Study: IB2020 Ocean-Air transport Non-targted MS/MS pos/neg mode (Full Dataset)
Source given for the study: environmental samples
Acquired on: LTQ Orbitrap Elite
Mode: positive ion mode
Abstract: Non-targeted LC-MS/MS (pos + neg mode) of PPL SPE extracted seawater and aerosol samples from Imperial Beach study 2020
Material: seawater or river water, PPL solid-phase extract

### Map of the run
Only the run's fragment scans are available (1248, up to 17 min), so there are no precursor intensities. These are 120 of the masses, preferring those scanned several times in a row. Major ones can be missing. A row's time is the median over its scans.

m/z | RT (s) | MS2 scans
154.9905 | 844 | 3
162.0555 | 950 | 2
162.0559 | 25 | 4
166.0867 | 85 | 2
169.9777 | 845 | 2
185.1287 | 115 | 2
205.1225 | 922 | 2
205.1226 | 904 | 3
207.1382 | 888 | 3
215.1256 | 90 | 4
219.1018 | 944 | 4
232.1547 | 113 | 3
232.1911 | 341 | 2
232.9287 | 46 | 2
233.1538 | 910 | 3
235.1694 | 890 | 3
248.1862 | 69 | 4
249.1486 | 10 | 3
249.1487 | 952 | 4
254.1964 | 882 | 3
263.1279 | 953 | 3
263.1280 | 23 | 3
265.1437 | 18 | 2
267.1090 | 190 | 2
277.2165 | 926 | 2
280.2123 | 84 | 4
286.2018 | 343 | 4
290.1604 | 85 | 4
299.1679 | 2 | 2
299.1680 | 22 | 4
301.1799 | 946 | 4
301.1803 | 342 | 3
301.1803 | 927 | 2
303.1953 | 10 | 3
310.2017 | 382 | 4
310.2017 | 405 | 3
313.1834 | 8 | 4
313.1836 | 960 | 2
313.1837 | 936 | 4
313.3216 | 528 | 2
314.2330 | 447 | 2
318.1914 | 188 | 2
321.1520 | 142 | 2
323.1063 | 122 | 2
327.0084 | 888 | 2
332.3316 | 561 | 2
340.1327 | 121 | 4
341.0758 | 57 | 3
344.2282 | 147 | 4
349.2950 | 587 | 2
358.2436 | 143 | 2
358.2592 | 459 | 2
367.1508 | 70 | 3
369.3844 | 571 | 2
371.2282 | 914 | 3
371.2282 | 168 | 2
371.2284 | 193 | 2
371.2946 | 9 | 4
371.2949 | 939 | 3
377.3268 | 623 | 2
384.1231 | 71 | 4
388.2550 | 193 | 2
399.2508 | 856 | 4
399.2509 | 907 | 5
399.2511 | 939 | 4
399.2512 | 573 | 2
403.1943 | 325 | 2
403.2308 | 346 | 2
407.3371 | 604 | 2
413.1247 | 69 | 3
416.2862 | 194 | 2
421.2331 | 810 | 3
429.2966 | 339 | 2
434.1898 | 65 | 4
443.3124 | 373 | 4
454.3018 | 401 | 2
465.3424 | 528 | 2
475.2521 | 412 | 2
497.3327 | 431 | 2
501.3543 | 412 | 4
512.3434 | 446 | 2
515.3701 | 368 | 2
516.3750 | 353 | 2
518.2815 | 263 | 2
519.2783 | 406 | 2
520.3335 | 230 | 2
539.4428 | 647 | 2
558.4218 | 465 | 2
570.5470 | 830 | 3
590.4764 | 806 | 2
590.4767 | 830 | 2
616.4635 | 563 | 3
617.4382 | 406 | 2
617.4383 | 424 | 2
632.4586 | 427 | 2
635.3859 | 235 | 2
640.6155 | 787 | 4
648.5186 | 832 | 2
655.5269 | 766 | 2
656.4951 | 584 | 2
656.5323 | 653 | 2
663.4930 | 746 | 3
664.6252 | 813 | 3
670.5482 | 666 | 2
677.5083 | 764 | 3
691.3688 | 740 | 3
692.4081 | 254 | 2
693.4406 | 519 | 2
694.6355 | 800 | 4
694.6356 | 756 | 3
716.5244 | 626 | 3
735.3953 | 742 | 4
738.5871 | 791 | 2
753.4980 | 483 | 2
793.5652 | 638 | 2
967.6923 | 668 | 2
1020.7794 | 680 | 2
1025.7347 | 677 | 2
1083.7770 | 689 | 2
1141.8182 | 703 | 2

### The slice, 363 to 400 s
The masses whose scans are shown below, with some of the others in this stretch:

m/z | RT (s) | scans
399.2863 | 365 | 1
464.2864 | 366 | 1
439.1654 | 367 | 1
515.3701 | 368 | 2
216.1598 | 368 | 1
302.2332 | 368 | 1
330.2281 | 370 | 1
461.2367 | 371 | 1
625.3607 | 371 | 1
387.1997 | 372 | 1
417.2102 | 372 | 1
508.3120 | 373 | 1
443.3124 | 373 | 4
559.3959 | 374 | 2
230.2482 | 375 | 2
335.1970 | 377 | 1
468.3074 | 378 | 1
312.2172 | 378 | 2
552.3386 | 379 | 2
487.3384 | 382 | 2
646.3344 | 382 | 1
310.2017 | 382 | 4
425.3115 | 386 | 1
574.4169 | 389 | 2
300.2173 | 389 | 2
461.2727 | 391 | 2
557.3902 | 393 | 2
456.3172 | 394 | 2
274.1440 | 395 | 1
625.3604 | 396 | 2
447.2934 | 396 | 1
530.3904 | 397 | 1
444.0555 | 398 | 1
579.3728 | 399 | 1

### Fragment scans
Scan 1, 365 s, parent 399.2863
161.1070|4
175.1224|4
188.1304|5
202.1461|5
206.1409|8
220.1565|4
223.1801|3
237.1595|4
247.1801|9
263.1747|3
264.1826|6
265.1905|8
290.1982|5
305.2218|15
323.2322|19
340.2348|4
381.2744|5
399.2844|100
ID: Candidate ion formulas, none certain: C21H39N2O5+, score 0.34. Losses from the precursor: H2O to 381.2744. By mass alone: 161.1070 C10H13N2+.

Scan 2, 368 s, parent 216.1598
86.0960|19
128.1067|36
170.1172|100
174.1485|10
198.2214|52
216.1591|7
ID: Best structure, with high confidence: Ethyl 3-(N-butylacetamido)propionate, CCCCN(CCC(=O)OCC)C(C)=O (C11H21NO3, [M+H]+).
Possible structures for C11H21NO3 [M+H]+ (probability): Ethyl 3-(N-butylacetamido)propionate, CCCCN(CCC(=O)OCC)C(C)=O (0.92); not listed (0.08)
Peak formulas, by exact mass: m/z 86.0960 C5H12N+; m/z 128.1067 C7H14NO+; m/z 170.1172 C9H16NO2+; m/z 174.1485 C9H20NO2+; m/z 216.1591 C11H22NO3+ precursor

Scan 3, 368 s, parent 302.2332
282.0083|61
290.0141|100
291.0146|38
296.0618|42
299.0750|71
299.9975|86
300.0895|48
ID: Best ion formula, uncertain: C16H32NO4+. This scan alone may not settle the call.

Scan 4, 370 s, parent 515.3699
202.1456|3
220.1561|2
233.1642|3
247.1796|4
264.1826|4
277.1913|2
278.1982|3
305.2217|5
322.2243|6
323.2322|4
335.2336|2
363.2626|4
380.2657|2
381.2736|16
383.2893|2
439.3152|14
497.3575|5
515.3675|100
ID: Losses from the precursor: H2O to 497.3575.

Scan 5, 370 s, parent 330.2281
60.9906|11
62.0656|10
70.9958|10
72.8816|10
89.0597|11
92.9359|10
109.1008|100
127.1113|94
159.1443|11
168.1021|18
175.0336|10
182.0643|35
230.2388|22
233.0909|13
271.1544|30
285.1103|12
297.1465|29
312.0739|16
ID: Best ion formula, uncertain: C17H32NO5+.
Peak formulas, by exact mass: m/z 109.1008 C8H13+; m/z 127.1113 C8H15O+; m/z 168.1021 C9H14NO2+

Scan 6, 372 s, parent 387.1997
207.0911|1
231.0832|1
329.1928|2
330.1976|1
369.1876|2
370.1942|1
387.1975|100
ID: Best ion formula, uncertain: C17H32NaO8+. This ion alone may not settle the call.
Peak formulas, by exact mass: m/z 231.0832 C8H16NaO6+; m/z 329.1928 C15H30NaO6+; m/z 369.1876 C17H30NaO7+; m/z 387.1975 C17H32NaO8+ precursor

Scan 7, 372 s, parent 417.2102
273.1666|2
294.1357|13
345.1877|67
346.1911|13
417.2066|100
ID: Ion C18H34NaO9+, likely [M+Na]+ of C18H34O9; structure open.
Possible structures for C18H34O9 [M+Na]+ (probability): C=CCOCCOCCOCCOCCOCCOCCOCCC(=O)O (0.18); not listed (0.82)
Peak formulas, by exact mass: m/z 345.1877 C15H30NaO7+; m/z 417.2066 C18H34NaO9+ precursor

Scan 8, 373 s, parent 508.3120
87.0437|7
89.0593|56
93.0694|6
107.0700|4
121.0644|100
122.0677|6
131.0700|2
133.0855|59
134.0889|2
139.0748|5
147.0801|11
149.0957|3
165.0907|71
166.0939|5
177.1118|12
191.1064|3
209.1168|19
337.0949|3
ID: Likely OCCOCCOCCOCCOCCOCCOCCOCCOCCOc1ccccc1 (C24H42O10, [M+NH4]+). Likely class: Phenol ethers.
Possible structures for C24H42O10 [M+NH4]+ (probability): OCCOCCOCCOCCOCCOCCOCCOCCOCCOc1ccccc1 (0.76); not listed (0.24)
Peak formulas, by exact mass: m/z 87.0437 C4H7O2+; m/z 89.0593 C4H9O2+; m/z 93.0694 C7H9+; m/z 121.0644 C8H9O+; m/z 133.0855 C6H13O3+; m/z 139.0748 C8H11O2+; m/z 147.0801 C10H11O+; m/z 165.0907 C10H13O2+; m/z 177.1118 C8H17O4+; m/z 209.1168 C12H17O3+

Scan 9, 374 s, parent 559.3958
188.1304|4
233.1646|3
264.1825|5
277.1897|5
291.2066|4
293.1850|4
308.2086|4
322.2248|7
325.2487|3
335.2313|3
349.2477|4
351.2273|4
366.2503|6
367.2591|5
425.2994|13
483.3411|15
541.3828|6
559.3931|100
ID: Losses from the precursor: H2O to 541.3828.

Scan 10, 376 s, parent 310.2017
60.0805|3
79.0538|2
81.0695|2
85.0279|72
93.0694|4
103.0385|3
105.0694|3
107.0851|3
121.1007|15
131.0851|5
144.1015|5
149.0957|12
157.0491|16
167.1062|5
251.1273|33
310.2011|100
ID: Level 3: CAR 10:3 | C17H27NO4 | [M+H]+.
Peak formulas, by exact mass: m/z 60.0805 C3H10N+; m/z 85.0279 C4H5O2+; m/z 93.0694 C7H9+; m/z 103.0385 C4H7O3+; m/z 105.0694 C8H9+; m/z 107.0851 C8H11+; m/z 121.1007 C9H13+; m/z 131.0851 C10H11+; m/z 144.1015 C7H14NO2+; m/z 149.0957 C10H13O+; m/z 157.0491 C7H9O4+; m/z 167.1062 C10H15O2+; m/z 251.1273 C14H19O4+; m/z 310.2011 C17H28NO4+ precursor

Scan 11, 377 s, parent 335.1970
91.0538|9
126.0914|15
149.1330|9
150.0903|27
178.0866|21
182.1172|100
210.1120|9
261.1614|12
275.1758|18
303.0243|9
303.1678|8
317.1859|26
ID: Ion C18H27N2O4+, likely [M+H]+ of C18H26N2O4; structure open.
Peak formulas, by exact mass: m/z 91.0538 C7H7+; m/z 126.0914 C7H12NO+; m/z 150.0903 C9H12NO+; m/z 178.0866 C10H12NO2+; m/z 182.1172 C10H16NO2+; m/z 210.1120 C11H16NO3+

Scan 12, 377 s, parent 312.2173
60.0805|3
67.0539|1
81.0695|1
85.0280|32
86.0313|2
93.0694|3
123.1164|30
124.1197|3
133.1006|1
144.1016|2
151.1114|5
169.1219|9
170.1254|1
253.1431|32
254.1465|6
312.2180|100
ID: CAR 10:2, C17H29NO4, [M+H]+; acylcarnitine by its class-specific fragments.
Peak formulas, by exact mass: m/z 60.0805 C3H10N+; m/z 67.0539 C5H7+; m/z 85.0280 C4H5O2+; m/z 93.0694 C7H9+; m/z 123.1164 C9H15+; m/z 144.1016 C7H14NO2+; m/z 151.1114 C10H15O+; m/z 169.1219 C10H17O2+; m/z 253.1431 C14H21O4+; m/z 312.2180 C17H30NO4+ precursor

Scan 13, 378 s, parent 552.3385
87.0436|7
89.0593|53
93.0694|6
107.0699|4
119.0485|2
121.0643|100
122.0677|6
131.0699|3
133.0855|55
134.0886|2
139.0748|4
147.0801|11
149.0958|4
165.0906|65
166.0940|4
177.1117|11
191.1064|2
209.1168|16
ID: Likely OCCOCCOCCOCCOCCOCCOCCOCCOCCOCCOc1ccccc1 (C26H46O11, [M+NH4]+).
Possible structures for C26H46O11 [M+NH4]+ (probability): OCCOCCOCCOCCOCCOCCOCCOCCOCCOCCOc1ccccc1 (0.74); not listed (0.26)
Peak formulas, by exact mass: m/z 87.0436 C4H7O2+; m/z 89.0593 C4H9O2+; m/z 93.0694 C7H9+; m/z 107.0699 C4H11O3+; m/z 121.0643 C8H9O+; m/z 133.0855 C6H13O3+; m/z 147.0801 C10H11O+; m/z 165.0906 C10H13O2+; m/z 177.1117 C8H17O4+; m/z 209.1168 C12H17O3+

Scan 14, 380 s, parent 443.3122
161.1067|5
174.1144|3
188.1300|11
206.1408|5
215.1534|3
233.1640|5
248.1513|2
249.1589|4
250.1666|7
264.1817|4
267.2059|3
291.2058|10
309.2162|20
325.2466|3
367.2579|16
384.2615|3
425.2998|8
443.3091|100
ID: C23H43N2O6+ fits the precursor's mass; [M+H]+ of C23H42N2O6. Structure not assigned.
Peak formulas, by exact mass: m/z 161.1067 C10H13N2+; m/z 174.1144 C11H14N2+•; m/z 188.1300 C12H16N2+•; m/z 206.1408 C12H18N2O+•; m/z 215.1534 C14H19N2+; m/z 233.1640 C14H21N2O+; m/z 250.1666 C14H22N2O2+•; m/z 264.1817 C15H24N2O2+•; m/z 267.2059 C15H27N2O2+; m/z 309.2162 C17H29N2O3+; m/z 325.2466 C18H33N2O3+; m/z 367.2579 C20H35N2O4+; m/z 384.2615 C20H36N2O5+•; m/z 425.2998 C23H41N2O5+; m/z 443.3091 C23H43N2O6+ precursor

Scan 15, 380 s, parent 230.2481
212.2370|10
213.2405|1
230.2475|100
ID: Ion C14H32NO+, likely [M+H]+ of C14H31NO; structure open.
Peak formulas, by exact mass: m/z 212.2370 C14H30N+; m/z 230.2475 C14H32NO+ precursor

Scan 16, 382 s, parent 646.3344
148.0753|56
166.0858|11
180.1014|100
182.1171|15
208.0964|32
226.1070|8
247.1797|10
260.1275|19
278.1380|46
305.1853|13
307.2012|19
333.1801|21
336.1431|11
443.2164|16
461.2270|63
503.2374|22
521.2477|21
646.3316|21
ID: Candidate ion formulas, none certain: C33H48N3O10+, score 0.63. If right, neutral C33H47N3O10, [M+H]+. Assuming C33H48N3O10+: fragments: 521.2477 C26H37N2O9+, 503.2374 C26H35N2O8+, 461.2270 C24H33N2O7+, 443.2164 C24H31N2O6+, 336.1431 C17H22NO6+, 333.1801 C18H25N2O4+, 307.2012 C17H27N2O3+, 305.1853 C17H25N2O3+, 278.1380 C15H20NO4+, 260.1275 C15H18NO3+, 247.1797 C15H23N2O+, 226.1070 C11H16NO4+, 208.0964 C11H14NO3+, 182.1171 C10H16NO2+, 180.1014 C10H14NO2+, 166.0858 C9H12NO2+, 148.0753 C9H10NO+.

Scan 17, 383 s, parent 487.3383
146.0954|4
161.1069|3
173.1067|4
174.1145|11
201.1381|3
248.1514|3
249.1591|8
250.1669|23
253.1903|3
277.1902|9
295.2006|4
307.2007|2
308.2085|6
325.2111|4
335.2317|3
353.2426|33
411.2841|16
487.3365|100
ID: Candidate ion formulas, none certain: C25H47N2O7+, score 0.88. If right, neutral C25H46N2O7, [M+H]+. Assuming C25H47N2O7+: assigned ions: 411.2841 C22H39N2O5+, 353.2426 C19H33N2O4+, 325.2111 C17H29N2O4+, 295.2006 C16H27N2O3+, 253.1903 C14H25N2O2+, 249.1591 C14H21N2O2+, 201.1381 C13H17N2+, 173.1067 C11H13N2+, 161.1069 C10H13N2+, 146.0954 C10H12N+.

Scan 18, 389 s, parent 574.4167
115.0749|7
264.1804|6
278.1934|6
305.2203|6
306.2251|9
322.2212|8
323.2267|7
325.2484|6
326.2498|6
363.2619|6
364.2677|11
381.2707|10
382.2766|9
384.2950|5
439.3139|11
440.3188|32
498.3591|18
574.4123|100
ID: Best ion formula, uncertain: C27H60NO11+. This scan alone may not settle the call.

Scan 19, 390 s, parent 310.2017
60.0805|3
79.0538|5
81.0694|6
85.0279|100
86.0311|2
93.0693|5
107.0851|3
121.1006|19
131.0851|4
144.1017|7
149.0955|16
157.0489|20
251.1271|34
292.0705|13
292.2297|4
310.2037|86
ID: acylcarnitine; CAR 10:3; C17H27NO4; [M+H]+.
Peak formulas, by exact mass: m/z 79.0538 C6H7+; m/z 81.0694 C6H9+; m/z 85.0279 C4H5O2+; m/z 93.0693 C7H9+; m/z 121.1006 C9H13+; m/z 144.1017 C7H14NO2+; m/z 149.0955 C10H13O+; m/z 157.0489 C7H9O4+; m/z 251.1271 C14H19O4+; m/z 310.2037 C17H28NO4+ precursor

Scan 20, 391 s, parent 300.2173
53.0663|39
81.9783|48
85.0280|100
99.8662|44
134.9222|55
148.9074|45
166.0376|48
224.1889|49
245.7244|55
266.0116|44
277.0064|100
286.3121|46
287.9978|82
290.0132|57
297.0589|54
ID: Best ion formula, uncertain: C16H30NO4+.

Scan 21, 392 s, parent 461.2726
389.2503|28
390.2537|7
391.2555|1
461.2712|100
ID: Ion C21H42NaO9+, likely [M+Na]+ of C21H42O9; structure open.
Possible structures for C21H42O9 [M+Na]+ (probability): CC(O)COC(C)COC(C)COC(C)COC(C)COC(C)COCCC(=O)O (0.24); CC(O)COC(C)COC(C)COC(C)COC(C)COC(C)COC(C)C(=O)O (in silico) (0.11); not listed (0.65)
Peak formulas, by exact mass: m/z 389.2503 C18H38NaO7+; m/z 461.2712 C21H42NaO9+ precursor

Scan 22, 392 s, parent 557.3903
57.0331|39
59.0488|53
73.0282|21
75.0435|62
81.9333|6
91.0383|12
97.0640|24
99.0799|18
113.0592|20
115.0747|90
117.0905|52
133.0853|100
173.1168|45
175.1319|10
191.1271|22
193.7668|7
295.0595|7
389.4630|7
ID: Ion C27H57O11+, likely [M+H]+ of C27H56O11; structure open.
Peak formulas, by exact mass: m/z 57.0331 C3H5O+; m/z 59.0488 C3H7O+; m/z 73.0282 C3H5O2+; m/z 75.0435 C3H7O2+; m/z 91.0383 C3H7O3+; m/z 97.0640 C6H9O+; m/z 99.0799 C6H11O+; m/z 113.0592 C6H9O2+; m/z 115.0747 C6H11O2+; m/z 117.0905 C6H13O2+; m/z 133.0853 C6H13O3+; m/z 173.1168 C9H17O3+; m/z 175.1319 C9H19O3+; m/z 191.1271 C9H19O4+

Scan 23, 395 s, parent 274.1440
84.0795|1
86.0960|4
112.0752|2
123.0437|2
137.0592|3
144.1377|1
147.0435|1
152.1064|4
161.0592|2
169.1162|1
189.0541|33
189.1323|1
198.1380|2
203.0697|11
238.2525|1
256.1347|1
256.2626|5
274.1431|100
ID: [M+H]+ of C16H19NO3; best candidate, uncertain: O=C(C=CC=Cc1ccc(O)c(O)c1)N1CCCCC1.
Possible structures for C16H19NO3 [M+H]+ (probability): O=C(C=CC=Cc1ccc(O)c(O)c1)N1CCCCC1 (0.61); not listed (0.39)
Peak formulas, by exact mass: m/z 86.0960 C5H12N+; m/z 112.0752 C6H10NO+; m/z 123.0437 C7H7O2+; m/z 137.0592 C8H9O2+; m/z 147.0435 C9H7O2+; m/z 152.1064 C9H14NO+; m/z 161.0592 C10H9O2+; m/z 189.0541 C11H9O3+; m/z 203.0697 C12H11O3+; m/z 274.1431 C16H20NO3+ precursor

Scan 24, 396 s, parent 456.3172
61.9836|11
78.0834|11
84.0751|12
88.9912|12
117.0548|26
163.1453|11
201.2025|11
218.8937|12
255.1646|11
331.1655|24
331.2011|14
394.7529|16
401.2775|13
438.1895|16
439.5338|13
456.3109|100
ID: Comes out with scan 21, and the two masses fit one molecule, C21H42O9, as [M+Na]+ there and [M+NH4]+ here. That would make the ion C21H46NO9+.

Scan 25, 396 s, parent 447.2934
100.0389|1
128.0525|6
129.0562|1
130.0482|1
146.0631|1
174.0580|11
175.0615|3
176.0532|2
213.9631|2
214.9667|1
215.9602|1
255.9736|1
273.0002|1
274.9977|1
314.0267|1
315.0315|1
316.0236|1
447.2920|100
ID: The ion is C21H44NaO8+. This ion alone may not settle the call.

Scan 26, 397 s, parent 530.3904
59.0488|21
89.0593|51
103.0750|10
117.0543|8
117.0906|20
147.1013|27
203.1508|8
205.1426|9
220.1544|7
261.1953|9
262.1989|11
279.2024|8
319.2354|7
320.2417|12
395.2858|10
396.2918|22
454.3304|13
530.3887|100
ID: Ion C25H56NO10+, likely [M+NH4]+ of C25H52O10; structure open. This scan alone may not settle the call.
Possible structures for C25H52O10 [M+NH4]+ (probability): CC(CO)OCC(C)OCC(C)OCC(C)OCC(C)OCC(C)OCC(C)OCCOCCO (in silico) (0.10); not listed (0.90)
Peak formulas, by exact mass: m/z 59.0488 C3H7O+; m/z 89.0593 C4H9O2+; m/z 103.0750 C5H11O2+; m/z 117.0543 C5H9O3+; m/z 117.0906 C6H13O2+; m/z 147.1013 C7H15O3+; m/z 205.1426 C10H21O4+; m/z 220.1544 C10H22NO4+; m/z 530.3887 C25H56NO10+ precursor

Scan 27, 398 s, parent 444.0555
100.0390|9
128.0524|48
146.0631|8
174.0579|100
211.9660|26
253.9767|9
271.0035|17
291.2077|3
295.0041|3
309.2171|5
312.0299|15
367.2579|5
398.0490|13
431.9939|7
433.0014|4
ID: Likely Cc1onc(-c2c(Cl)cccc2Cl)c1C(=O)NCC1NC(C(=O)O)C(C)(C)S1 (C18H19Cl2N3O4S, [M+H]+).
Possible structures for C18H19Cl2N3O4S [M+H]+ (probability): Cc1onc(-c2c(Cl)cccc2Cl)c1C(=O)NCC1NC(C(=O)O)C(C)(C)S1 (0.74); not listed (0.26)
Peak formulas, by exact mass: m/z 100.0390 C4H6NO2+; m/z 128.0524 C6H10NS+; m/z 146.0631 C6H12NOS+; m/z 174.0579 C7H12NO2S+; m/z 211.9660 C9H4Cl2NO+; m/z 271.0035 C11H9Cl2N2O2+; m/z 312.0299 C13H12Cl2N3O2+

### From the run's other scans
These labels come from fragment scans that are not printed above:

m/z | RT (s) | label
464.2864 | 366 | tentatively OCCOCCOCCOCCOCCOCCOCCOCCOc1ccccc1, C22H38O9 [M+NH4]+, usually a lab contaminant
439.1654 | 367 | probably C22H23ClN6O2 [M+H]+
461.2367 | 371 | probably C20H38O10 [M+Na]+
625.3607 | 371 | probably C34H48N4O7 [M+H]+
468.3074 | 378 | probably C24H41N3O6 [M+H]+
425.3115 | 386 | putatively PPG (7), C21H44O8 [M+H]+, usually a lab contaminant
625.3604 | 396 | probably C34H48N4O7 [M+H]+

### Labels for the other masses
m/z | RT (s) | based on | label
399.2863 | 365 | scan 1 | unlabelled
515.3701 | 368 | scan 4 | unlabelled
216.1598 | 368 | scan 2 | Ethyl 3-(N-butylacetamido)propionate, C11H21NO3 [M+H]+
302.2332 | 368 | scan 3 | tentatively C16H32NO4+
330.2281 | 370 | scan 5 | tentatively C17H32NO5+
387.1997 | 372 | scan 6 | tentatively C17H32NaO8+
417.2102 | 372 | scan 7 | probably C18H34O9 [M+Na]+
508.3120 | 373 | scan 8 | likely OCCOCCOCCOCCOCCOCCOCCOCCOCCOc1ccccc1, C24H42O10 [M+NH4]+, usually a lab contaminant
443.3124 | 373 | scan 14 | probably C23H42N2O6 [M+H]+
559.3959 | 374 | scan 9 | unlabelled
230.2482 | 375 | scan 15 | probably C14H31NO [M+H]+
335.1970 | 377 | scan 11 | probably C18H26N2O4 [M+H]+
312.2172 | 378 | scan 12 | CAR 10:2, C17H29NO4 [M+H]+
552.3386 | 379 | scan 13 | likely OCCOCCOCCOCCOCCOCCOCCOCCOCCOCCOc1ccccc1, C26H46O11 [M+NH4]+, usually a lab contaminant
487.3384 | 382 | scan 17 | unlabelled
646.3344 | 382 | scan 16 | unlabelled
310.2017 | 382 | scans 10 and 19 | CAR 10:3, C17H27NO4 [M+H]+
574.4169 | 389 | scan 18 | tentatively C27H60NO11+
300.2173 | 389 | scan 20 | tentatively C16H30NO4+
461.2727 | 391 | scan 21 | probably C21H42O9 [M+Na]+
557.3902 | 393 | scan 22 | probably C27H56O11 [M+H]+
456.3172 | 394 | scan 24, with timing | probably [M+NH4]+ of the molecule that gives 461.2727 (C21H42O9)
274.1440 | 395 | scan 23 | tentatively O=C(C=CC=Cc1ccc(O)c(O)c1)N1CCCCC1, C16H19NO3 [M+H]+
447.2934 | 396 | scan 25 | probably C21H44NaO8+
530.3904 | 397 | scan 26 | probably C25H52O10 [M+NH4]+
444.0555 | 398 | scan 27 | likely Cc1onc(-c2c(Cl)cccc2Cl)c1C(=O)NCC1NC(C(=O)O)C(C)(C)S1, C18H19Cl2N3O4S [M+H]+
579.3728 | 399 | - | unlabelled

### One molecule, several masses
- At 391 s, 2 masses probably come from one molecule, C21H42O9: 461.2727 [M+Na]+ and 456.3172 [M+NH4]+.